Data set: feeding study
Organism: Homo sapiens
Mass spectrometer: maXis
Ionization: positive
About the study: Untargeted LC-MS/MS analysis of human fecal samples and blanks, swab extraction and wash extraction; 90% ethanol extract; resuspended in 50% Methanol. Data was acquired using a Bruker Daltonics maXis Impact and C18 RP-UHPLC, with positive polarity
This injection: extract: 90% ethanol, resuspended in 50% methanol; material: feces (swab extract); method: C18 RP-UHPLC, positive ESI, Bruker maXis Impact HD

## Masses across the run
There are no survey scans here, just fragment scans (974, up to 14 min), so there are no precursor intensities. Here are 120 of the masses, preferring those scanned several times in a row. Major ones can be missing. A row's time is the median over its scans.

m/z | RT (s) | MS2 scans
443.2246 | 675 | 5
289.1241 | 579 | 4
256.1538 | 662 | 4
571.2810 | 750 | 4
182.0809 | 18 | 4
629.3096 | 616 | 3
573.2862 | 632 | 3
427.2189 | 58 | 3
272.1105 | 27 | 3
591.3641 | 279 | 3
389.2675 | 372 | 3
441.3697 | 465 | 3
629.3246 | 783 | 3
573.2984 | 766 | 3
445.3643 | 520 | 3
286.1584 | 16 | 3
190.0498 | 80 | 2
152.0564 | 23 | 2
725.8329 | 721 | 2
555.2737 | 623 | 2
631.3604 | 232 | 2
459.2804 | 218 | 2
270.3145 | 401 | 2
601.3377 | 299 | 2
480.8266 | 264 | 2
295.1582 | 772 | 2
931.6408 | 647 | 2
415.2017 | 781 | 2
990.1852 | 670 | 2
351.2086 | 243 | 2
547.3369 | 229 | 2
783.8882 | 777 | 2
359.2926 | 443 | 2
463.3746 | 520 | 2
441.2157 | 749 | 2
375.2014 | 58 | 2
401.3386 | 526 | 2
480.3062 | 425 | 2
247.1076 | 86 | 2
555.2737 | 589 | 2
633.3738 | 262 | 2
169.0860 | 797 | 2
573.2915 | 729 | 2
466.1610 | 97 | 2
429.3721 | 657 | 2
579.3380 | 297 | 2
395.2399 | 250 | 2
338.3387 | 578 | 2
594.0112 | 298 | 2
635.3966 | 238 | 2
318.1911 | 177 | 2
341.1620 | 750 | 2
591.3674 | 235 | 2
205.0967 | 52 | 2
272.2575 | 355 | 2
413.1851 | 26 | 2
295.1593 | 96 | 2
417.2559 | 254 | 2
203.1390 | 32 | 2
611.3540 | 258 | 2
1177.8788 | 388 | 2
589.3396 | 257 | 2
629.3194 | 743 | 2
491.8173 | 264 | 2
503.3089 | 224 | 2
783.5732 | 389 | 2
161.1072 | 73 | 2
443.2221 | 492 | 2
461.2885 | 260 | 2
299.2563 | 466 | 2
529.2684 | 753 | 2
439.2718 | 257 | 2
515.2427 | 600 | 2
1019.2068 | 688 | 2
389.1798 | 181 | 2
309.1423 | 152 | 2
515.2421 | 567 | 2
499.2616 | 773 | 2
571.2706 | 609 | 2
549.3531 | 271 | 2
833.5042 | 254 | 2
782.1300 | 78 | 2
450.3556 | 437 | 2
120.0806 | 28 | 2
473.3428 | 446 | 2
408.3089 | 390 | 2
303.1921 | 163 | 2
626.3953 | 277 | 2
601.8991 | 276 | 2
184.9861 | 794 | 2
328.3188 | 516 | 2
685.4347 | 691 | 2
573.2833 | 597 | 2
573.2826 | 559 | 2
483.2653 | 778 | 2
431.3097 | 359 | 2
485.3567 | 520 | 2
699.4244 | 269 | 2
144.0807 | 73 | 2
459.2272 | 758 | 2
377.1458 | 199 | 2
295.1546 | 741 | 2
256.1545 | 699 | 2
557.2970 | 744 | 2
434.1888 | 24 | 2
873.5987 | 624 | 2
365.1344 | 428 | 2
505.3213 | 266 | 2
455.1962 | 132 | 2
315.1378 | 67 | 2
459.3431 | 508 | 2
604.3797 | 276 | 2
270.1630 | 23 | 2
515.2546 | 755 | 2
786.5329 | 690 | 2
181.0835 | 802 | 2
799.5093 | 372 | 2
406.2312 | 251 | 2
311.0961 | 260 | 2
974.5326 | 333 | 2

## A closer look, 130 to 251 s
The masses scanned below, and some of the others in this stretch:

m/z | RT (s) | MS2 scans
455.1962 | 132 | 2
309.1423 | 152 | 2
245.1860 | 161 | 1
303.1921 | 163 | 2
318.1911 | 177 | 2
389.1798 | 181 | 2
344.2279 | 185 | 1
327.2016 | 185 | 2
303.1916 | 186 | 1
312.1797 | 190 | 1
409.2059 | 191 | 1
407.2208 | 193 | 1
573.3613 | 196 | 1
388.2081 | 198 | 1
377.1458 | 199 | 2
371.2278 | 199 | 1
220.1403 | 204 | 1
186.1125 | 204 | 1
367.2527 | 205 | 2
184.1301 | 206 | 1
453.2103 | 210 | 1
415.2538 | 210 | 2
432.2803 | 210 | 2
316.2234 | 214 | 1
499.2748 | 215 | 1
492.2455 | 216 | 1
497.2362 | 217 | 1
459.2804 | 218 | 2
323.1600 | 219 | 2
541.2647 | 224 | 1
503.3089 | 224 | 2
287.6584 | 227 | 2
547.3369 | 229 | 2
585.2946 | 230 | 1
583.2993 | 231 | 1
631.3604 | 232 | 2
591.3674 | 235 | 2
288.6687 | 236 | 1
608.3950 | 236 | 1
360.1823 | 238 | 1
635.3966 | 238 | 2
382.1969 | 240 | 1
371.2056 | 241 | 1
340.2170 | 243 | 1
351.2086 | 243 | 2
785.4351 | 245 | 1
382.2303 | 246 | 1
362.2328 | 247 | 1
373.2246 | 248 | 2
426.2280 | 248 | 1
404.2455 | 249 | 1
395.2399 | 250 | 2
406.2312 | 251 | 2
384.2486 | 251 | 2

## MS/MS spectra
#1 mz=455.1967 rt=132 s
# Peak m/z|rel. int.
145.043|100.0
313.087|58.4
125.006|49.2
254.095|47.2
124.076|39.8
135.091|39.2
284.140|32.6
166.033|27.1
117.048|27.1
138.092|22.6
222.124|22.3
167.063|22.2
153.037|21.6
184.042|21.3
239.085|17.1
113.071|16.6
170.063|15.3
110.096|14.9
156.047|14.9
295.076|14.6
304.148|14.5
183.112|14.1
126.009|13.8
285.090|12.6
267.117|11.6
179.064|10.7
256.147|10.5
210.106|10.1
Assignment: Low-mass fragments fit 138.092 C8H12NO+, 113.071 C5H9N2O+.

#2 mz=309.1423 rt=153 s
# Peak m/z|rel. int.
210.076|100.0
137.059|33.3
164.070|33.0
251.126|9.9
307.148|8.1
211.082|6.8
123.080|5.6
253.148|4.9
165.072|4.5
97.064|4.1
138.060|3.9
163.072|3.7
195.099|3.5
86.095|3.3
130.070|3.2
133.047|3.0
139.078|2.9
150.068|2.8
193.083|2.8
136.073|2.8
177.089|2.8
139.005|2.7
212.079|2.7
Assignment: C15H21N2O5+; most likely C15H20N2O5 as [M+H]+. No structure assigned.
Fragment ions:
  97.064: C6H9O+
  123.080: C8H11O+ (loss of C7H10N2O4)
  137.059: C8H9O2+ (loss of C7H12N2O3)
  164.070: C9H10NO2+ (loss of C6H11NO3)
  210.076: C10H12NO4+ (loss of C5H9NO)
  251.126: C14H19O4+ (loss of CH2N2O)

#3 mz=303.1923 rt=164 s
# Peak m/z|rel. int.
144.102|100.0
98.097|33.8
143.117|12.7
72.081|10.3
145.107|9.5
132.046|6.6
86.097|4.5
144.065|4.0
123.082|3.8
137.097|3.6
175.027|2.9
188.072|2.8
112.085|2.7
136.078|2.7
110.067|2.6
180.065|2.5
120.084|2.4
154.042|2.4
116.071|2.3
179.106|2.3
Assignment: C14H27N2O5+; most likely C14H26N2O5 as [M+H]+. No structure assigned.
Fragment ions:
  72.081: C4H10N+
  86.097: C5H12N+
  98.097: C6H12N+
  143.117: C7H15N2O+ (loss of C7H12O4)
  144.102: C7H14NO2+ (loss of C7H13NO3)

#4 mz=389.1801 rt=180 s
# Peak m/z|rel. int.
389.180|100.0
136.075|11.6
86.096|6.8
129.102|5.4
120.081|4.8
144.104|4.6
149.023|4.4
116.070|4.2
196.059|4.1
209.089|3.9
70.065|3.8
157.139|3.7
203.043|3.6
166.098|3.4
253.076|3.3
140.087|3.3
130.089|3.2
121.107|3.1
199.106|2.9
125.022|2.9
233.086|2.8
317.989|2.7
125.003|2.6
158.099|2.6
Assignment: C19H25N4O5+; most likely C19H24N4O5 as [M+H]+. No structure assigned. This scan alone may not settle the call.
Fragment ions:
  70.065: C4H8N+
  86.096: C5H12N+
  116.070: C5H10NO2+
  120.081: C8H10N+
  125.022: C6H5O3+
  129.102: C6H13N2O+
  136.075: C8H10NO+
  149.023: C8H5O3+
  196.059: C9H10NO4+ (loss of C10H15N3O)
  199.106: C9H15N2O3+ (loss of C10H10N2O2)
  203.043: C10H7N2O3+ (loss of C9H18N2O2)
  233.086: C7H13N4O5+ (loss of C12H12)
  389.180: precursor

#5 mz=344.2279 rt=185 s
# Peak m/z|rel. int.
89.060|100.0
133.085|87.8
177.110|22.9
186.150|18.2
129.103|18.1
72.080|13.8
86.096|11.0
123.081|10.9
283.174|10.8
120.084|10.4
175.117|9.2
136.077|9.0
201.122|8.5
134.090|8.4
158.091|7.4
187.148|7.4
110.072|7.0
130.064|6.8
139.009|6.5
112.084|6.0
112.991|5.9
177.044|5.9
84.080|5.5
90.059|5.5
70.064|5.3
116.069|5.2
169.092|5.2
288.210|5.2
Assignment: Tentatively heptaethylene glycol, OCCOCCOCCOCCOCCOCCOCCO (C14H30O8, [M+NH4]+).
Fragment ions:
  89.060: C4H9O2+
  123.081: C8H11O+
  133.085: C6H13O3+
  177.110: C8H17O4+
  186.150: C10H20NO2+
  283.174: C12H27O7+ (loss of C2H7NO)
Candidates for C14H30O8 [M+NH4]+, with the chance of each:
  heptaethylene glycol, OCCOCCOCCOCCOCCOCCOCCO 0.58
  none of these 0.42

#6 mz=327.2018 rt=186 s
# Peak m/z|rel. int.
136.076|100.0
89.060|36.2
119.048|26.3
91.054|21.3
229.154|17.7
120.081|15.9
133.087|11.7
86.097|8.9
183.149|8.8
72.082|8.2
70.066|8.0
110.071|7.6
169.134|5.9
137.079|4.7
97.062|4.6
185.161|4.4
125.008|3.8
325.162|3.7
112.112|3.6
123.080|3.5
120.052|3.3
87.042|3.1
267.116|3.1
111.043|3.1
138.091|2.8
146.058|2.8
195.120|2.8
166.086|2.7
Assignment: Comes out with scan 5, and the two masses fit one molecule, C14H30O8, as [M+NH4]+ there and [M+H]+ here. Without that clue: Low-mass fragments fit 120.081 C8H10N+, 89.060 C4H9O2+, 86.097 C5H12N+, 72.082 C4H10N+, 70.066 C4H8N+. Often a marker: 120.081 (phenylalanine immonium), 89.060 (polyethylene glycol unit); isomers are possible. Formula candidates: C15H27N4O4+, score 0.17.

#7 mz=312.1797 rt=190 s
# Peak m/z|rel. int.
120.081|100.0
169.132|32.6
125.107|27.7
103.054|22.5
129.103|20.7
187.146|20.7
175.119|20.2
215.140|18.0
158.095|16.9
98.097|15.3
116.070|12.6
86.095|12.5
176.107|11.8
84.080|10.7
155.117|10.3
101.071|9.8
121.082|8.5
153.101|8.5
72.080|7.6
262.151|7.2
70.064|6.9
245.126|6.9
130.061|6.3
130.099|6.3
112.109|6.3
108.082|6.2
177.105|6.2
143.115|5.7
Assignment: Composition C16H26NO5+; not identified further. This scan alone may not settle the call.
Fragment ions:
  70.064: C4H8N+
  72.080: C4H10N+
  84.080: C5H10N+
  86.095: C5H12N+
  98.097: C6H12N+
  103.054: C8H7+
  116.070: C5H10NO2+ (loss of C11H16O3)
  120.081: C8H10N+ (loss of C8H16O5)
  158.095: C11H12N+
  176.107: C11H14NO+ (loss of C5H12O4)
  187.146: C14H19+ (loss of C2H7NO5)
  215.140: C15H19O+

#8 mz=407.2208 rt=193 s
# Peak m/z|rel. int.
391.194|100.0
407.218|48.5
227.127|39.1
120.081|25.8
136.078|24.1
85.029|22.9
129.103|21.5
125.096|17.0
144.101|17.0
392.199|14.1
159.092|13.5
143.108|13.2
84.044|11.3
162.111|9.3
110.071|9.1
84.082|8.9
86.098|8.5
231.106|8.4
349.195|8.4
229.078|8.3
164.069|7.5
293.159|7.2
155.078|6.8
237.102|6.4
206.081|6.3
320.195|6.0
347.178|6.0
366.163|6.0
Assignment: Low-mass fragments fit 120.081 C8H10N+, 85.029 C4H5O2+, 84.044 C4H6NO+. Often a marker: 120.081 (phenylalanine immonium); isomers are possible.

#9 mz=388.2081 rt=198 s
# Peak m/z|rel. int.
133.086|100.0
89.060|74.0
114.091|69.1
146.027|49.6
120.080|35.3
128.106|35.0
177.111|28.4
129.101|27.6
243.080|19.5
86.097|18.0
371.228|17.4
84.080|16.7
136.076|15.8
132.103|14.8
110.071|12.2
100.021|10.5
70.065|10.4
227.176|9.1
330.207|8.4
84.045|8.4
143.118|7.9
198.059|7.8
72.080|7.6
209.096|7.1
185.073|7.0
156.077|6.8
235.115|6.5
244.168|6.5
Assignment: Low-mass fragments fit 132.103 C6H14NO2+, 89.060 C4H9O2+, 86.097 C5H12N+, 84.080 C5H10N+, 84.045 C4H6NO+, 72.080 C4H10N+, 70.065 C4H8N+. Often a marker: 89.060 (polyethylene glycol unit), 86.097 (leucine or isoleucine immonium), 84.080 (lysine or pipecolate immonium); isomers are possible.

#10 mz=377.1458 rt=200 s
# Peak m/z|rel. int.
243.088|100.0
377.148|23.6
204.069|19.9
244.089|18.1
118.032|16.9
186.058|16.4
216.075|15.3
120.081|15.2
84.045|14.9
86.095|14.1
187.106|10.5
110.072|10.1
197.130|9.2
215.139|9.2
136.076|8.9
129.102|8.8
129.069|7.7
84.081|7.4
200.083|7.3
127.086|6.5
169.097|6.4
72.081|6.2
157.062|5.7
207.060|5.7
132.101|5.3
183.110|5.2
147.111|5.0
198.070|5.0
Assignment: Tentatively Riboflavin, Cc1cc2nc3c(=O)[nH]c(=O)nc-3n(CC(O)C(O)C(O)CO)c2cc1C (C17H20N4O6, [M+H]+).
Fragment ions:
  72.081: C4H10N+
  84.045: C4H6NO+
  84.081: C5H10N+
  86.095: C5H12N+
  120.081: C8H10N+
  127.086: C6H11N2O+
  129.069: C10H9+
  129.102: C6H13N2O+
  132.101: C6H14NO2+
  136.076: C8H10NO+
  147.111: C6H15N2O2+
  169.097: C8H13N2O2+
  183.110: C9H15N2O2+ (loss of C8H6N2O4)
  187.106: C8H15N2O3+ (loss of C9H6N2O3)
  197.130: C15H17+ (loss of C2H4N4O6)
  198.070: C4H12N3O6+ (loss of C13H9N)
  207.060: C6H11N2O6+ (loss of C11H10N2)
  216.075: C11H10N3O2+ (loss of C6H11NO4)
  377.148: precursor
Candidates for C17H20N4O6 [M+H]+, with the chance of each:
  Riboflavin, Cc1cc2nc3c(=O)[nH]c(=O)nc-3n(CC(O)C(O)C(O)CO)c2cc1C 0.58
  Cc1ccc2c(nc3c(=O)[nH]c(=O)nc-3n2CC(O)C(O)C(O)CO)c1C 0.05
  Cc1cc2nc3[nH]c(=O)n(CC(O)C(O)C(O)CO)c(=O)c3nc2cc1C 0.05
  none of these 0.32

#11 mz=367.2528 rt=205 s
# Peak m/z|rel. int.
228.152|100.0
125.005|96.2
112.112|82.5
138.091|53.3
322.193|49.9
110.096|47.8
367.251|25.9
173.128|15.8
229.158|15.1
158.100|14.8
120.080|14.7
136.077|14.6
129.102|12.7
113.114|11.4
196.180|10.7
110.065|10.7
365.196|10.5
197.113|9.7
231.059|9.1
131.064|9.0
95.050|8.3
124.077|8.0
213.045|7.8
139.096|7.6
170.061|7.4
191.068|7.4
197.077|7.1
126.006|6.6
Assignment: Precursor loses C2H7N to 322.193. Low-mass fragments fit 112.112 C7H14N+.

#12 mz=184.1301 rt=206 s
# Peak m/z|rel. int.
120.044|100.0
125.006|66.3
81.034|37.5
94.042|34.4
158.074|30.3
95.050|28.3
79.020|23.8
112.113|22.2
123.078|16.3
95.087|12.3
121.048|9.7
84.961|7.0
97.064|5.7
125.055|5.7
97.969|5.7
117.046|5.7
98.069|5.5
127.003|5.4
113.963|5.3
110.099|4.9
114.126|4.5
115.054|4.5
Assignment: No confident match or formula.

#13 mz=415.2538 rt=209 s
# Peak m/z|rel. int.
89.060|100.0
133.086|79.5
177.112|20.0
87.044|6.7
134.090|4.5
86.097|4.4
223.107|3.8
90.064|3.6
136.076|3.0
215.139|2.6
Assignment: Level 3: C18H38O10 | [M+H]+ | Nonaethylene glycol or isomer | OCCOCCOCCOCCOCCOCCOCCOCCOCCO.
Fragment ions:
  87.044: C4H7O2+
  89.060: C4H9O2+
  133.086: C6H13O3+
  177.112: C8H17O4+

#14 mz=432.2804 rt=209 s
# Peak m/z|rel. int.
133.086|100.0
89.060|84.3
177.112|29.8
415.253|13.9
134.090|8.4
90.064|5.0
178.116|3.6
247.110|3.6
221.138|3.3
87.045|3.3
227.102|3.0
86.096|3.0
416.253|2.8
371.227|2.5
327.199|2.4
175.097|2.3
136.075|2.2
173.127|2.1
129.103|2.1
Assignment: Comes out with scan 13, and the two masses fit one molecule, C18H38O10, as [M+H]+ there and [M+NH4]+ here. Tentatively Nonaethylene glycol, OCCOCCOCCOCCOCCOCCOCCOCCOCCO (C18H38O10, [M+NH4]+). Another ion of the same compound would help confirm this.
Fragment ions:
  89.060: C4H9O2+
  133.086: C6H13O3+
  177.112: C8H17O4+
  415.253: C18H39O10+ (loss of NH3)

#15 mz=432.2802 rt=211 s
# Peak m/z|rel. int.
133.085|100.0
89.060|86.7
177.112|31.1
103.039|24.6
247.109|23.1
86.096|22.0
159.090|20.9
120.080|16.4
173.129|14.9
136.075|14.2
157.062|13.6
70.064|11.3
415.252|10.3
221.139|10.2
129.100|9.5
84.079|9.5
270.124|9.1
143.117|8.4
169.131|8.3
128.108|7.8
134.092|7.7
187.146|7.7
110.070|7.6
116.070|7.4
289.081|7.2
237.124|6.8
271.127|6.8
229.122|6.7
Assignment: Comes out with scan 13, and together they fit one molecule, C18H38O10, as [M+H]+ there and [M+NH4]+ here. The ion is then C18H42NO10+.
Fragment ions:
  89.060: C4H9O2+
  103.039: C4H7O3+
  133.085: C6H13O3+
  177.112: C8H17O4+
  187.146: C14H19+
  229.122: C15H17O2+
  237.124: C17H17O+
  415.252: C18H39O10+ (loss of NH3)

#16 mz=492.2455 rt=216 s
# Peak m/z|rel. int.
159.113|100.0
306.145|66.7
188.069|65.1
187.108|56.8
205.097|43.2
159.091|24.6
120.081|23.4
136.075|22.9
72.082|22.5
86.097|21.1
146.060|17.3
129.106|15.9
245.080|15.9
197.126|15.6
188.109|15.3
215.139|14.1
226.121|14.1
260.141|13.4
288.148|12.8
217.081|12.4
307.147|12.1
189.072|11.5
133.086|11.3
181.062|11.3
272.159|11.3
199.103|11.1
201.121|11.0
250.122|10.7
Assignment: C23H34N5O7+; most likely C23H33N5O7 as [M+H]+. No structure assigned. This scan alone may not settle the call.
Fragment ions:
  72.082: C4H10N+
  86.097: C5H12N+
  120.081: C8H10N+
  133.086: C6H13O3+
  136.075: C8H10NO+
  146.060: C9H8NO+
  159.091: C10H11N2+
  159.113: C7H15N2O2+
  187.108: C8H15N2O3+
  188.069: C11H10NO2+
  199.103: C4H15N4O5+
  205.097: C11H13N2O2+
  215.139: C10H19N2O3+
  217.081: C8H13N2O5+
  226.121: C15H16NO+
  250.122: C17H16NO+
  272.159: C12H22N3O4+
  288.148: C7H22N5O7+
Candidates for C23H33N5O7 [M+H]+, with the chance of each:
  CC(C)C(NC(=O)C(N)CO)C(=O)NC(C(=O)NC(Cc1c[nH]c2ccccc12)C(=O)O)C(C)O (in silico) 0.17
  none of these 0.83

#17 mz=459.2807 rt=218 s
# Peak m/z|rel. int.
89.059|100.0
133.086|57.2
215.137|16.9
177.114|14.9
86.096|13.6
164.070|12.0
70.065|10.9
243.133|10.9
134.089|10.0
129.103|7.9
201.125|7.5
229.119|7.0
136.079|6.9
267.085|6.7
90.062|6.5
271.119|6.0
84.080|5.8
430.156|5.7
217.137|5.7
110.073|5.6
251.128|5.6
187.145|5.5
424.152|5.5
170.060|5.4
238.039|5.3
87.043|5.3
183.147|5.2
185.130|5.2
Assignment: Low-mass fragments fit 129.103 C6H13N2O+, 89.059 C4H9O2+, 87.043 C4H7O2+, 86.096 C5H12N+, 84.080 C5H10N+, 70.065 C4H8N+. Often a marker: 89.059 (polyethylene glycol unit); isomers are possible.

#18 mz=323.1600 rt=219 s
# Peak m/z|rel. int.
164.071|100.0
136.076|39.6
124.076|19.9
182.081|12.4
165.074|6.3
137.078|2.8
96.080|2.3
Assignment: Ion formula probably C16H23N2O5+.
Fragment ions:
  124.076: C7H10NO+ (loss of C9H13NO4)
  136.076: C8H10NO+ (loss of C8H13NO4)
  164.071: C9H10NO2+ (loss of C7H13NO3)
  182.081: C9H12NO3+ (loss of C7H11NO2)

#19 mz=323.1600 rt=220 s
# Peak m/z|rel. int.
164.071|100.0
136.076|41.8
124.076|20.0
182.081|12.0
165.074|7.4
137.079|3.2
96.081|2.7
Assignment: Ion formula probably C16H23N2O5+.
Fragment ions:
  124.076: C7H10NO+ (loss of C9H13NO4)
  136.076: C8H10NO+ (loss of C8H13NO4)
  164.071: C9H10NO2+ (loss of C7H13NO3)
  182.081: C9H12NO3+ (loss of C7H11NO2)

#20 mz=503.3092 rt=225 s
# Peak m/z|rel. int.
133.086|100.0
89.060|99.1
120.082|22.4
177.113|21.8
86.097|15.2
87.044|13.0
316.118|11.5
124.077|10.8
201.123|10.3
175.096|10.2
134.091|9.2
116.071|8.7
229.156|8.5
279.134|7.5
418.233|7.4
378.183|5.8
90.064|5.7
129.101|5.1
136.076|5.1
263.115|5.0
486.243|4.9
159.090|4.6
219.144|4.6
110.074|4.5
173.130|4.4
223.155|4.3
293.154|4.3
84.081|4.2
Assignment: Low-mass fragments fit 116.071 C5H10NO2+, 89.060 C4H9O2+, 87.044 C4H7O2+, 86.097 C5H12N+. Often a marker: 89.060 (polyethylene glycol unit), 86.097 (leucine or isoleucine immonium); isomers are possible. Formula candidates: C28H43N2O6+, score 0.32.

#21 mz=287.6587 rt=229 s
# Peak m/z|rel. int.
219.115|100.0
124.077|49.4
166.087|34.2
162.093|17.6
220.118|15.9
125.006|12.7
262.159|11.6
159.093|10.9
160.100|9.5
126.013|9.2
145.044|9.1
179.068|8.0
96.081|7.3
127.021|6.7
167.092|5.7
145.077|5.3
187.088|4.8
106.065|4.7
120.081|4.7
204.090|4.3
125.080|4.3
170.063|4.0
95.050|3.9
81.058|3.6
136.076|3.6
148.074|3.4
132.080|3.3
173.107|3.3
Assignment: Unassigned.

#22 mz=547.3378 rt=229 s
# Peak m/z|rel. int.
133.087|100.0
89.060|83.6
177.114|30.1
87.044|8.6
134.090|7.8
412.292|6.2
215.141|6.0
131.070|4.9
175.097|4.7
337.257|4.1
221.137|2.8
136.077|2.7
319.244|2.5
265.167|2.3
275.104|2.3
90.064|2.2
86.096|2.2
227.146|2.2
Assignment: Low-mass fragments fit 89.060 C4H9O2+, 87.044 C4H7O2+. Often a marker: 89.060 (polyethylene glycol unit); isomers are possible.

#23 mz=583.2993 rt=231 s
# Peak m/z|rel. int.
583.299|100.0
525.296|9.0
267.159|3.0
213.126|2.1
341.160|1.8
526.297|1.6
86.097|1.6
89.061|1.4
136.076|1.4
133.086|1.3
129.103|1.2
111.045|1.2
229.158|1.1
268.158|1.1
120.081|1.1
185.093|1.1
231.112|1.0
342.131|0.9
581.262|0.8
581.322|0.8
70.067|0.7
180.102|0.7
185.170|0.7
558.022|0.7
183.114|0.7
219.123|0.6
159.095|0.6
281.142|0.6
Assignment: Low-mass fragments fit 129.103 C6H13N2O+, 120.081 C8H10N+, 89.061 C4H9O2+, 86.097 C5H12N+. Often a marker: 89.061 (polyethylene glycol unit), 86.097 (leucine or isoleucine immonium); isomers are possible.

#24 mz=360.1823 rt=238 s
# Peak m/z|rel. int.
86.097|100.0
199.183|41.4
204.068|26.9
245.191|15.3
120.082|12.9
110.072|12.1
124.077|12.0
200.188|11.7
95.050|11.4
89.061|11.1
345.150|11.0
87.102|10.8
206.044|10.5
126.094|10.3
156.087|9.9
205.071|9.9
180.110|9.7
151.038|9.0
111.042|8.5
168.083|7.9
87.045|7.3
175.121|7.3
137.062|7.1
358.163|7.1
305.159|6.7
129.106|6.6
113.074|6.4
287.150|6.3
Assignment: Low-mass fragments fit 87.045 C4H7O2+, 86.097 C5H12N+. Often a marker: 86.097 (leucine or isoleucine immonium); isomers are possible.

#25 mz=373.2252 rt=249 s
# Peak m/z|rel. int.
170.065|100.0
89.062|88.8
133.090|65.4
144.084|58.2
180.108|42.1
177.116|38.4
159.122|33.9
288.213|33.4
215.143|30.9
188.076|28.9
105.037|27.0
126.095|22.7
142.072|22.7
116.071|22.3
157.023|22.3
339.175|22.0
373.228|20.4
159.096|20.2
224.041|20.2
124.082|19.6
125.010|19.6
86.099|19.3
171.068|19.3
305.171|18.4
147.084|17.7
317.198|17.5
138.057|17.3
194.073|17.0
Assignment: Low-mass fragments fit 159.122 C6H15N4O+, 116.071 C5H10NO2+.

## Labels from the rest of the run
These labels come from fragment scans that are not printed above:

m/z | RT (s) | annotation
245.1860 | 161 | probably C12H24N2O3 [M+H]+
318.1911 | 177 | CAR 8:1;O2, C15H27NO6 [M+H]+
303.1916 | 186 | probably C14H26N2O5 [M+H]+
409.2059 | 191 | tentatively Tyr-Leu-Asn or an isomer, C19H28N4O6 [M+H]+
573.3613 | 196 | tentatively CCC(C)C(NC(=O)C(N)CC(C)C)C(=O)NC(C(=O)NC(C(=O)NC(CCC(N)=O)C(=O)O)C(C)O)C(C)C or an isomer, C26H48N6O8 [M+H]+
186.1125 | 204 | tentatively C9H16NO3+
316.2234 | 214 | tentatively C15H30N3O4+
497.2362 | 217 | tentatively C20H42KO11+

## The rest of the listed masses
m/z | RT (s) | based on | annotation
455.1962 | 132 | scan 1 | not assigned
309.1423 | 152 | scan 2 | probably C15H20N2O5 [M+H]+
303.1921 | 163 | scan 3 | probably C14H26N2O5 [M+H]+
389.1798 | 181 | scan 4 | probably C19H24N4O5 [M+H]+
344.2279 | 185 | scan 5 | tentatively heptaethylene glycol, C14H30O8 [M+NH4]+, usually a lab contaminant
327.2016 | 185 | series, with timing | probably [M+H]+ of the molecule that gives 344.2279 (tentatively heptaethylene glycol), usually a lab contaminant
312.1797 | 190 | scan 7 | probably C16H26NO5+
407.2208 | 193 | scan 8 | not assigned
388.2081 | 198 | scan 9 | not assigned
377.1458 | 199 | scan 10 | tentatively Riboflavin, C17H20N4O6 [M+H]+
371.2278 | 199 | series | likely an ethoxylated polymer, one of a series with steps of C2H4O
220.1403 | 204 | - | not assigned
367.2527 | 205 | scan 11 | not assigned
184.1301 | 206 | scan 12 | not assigned
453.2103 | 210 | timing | probably [M+K]+ of the molecule that gives 415.2538 (tentatively Nonaethylene glycol or an isomer), usually a lab contaminant
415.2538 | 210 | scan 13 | tentatively Nonaethylene glycol or an isomer, C18H38O10 [M+H]+, usually a lab contaminant
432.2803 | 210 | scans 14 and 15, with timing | probably [M+NH4]+ of the molecule that gives 415.2538 (tentatively Nonaethylene glycol or an isomer), usually a lab contaminant
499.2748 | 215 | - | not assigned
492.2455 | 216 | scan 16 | probably C23H33N5O7 [M+H]+
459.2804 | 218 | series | likely an ethoxylated polymer, one of a series with steps of C2H4O
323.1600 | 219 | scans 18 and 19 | tentatively C16H23N2O5+
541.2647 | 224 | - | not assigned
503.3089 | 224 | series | likely an ethoxylated polymer, one of a series with steps of C2H4O
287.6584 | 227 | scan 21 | not assigned
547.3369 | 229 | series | likely an ethoxylated polymer, one of a series with steps of C2H4O
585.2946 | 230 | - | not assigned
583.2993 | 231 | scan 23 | not assigned
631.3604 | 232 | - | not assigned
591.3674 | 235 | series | likely an ethoxylated polymer, one of a series with steps of C2H4O
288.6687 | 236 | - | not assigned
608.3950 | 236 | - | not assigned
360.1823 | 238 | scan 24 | not assigned
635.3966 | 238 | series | likely an ethoxylated polymer, one of a series with steps of C2H4O
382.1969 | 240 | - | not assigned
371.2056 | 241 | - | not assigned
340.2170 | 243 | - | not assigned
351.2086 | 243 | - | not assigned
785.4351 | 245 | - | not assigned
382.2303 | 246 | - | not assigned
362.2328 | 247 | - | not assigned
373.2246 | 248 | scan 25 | not assigned
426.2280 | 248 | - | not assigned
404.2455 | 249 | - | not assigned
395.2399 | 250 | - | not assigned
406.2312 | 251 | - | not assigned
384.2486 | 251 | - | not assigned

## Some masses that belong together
- At 185 s, 2 masses probably come from one molecule, tentatively heptaethylene glycol (C14H30O8), usually a lab contaminant: 344.2279 [M+NH4]+ and 327.2016 [M+H]+.
- At 210 s, 3 masses probably come from one molecule, tentatively Nonaethylene glycol or an isomer (C18H38O10), usually a lab contaminant: 415.2538 [M+H]+, 432.2803 [M+NH4]+ and 453.2103 [M+K]+.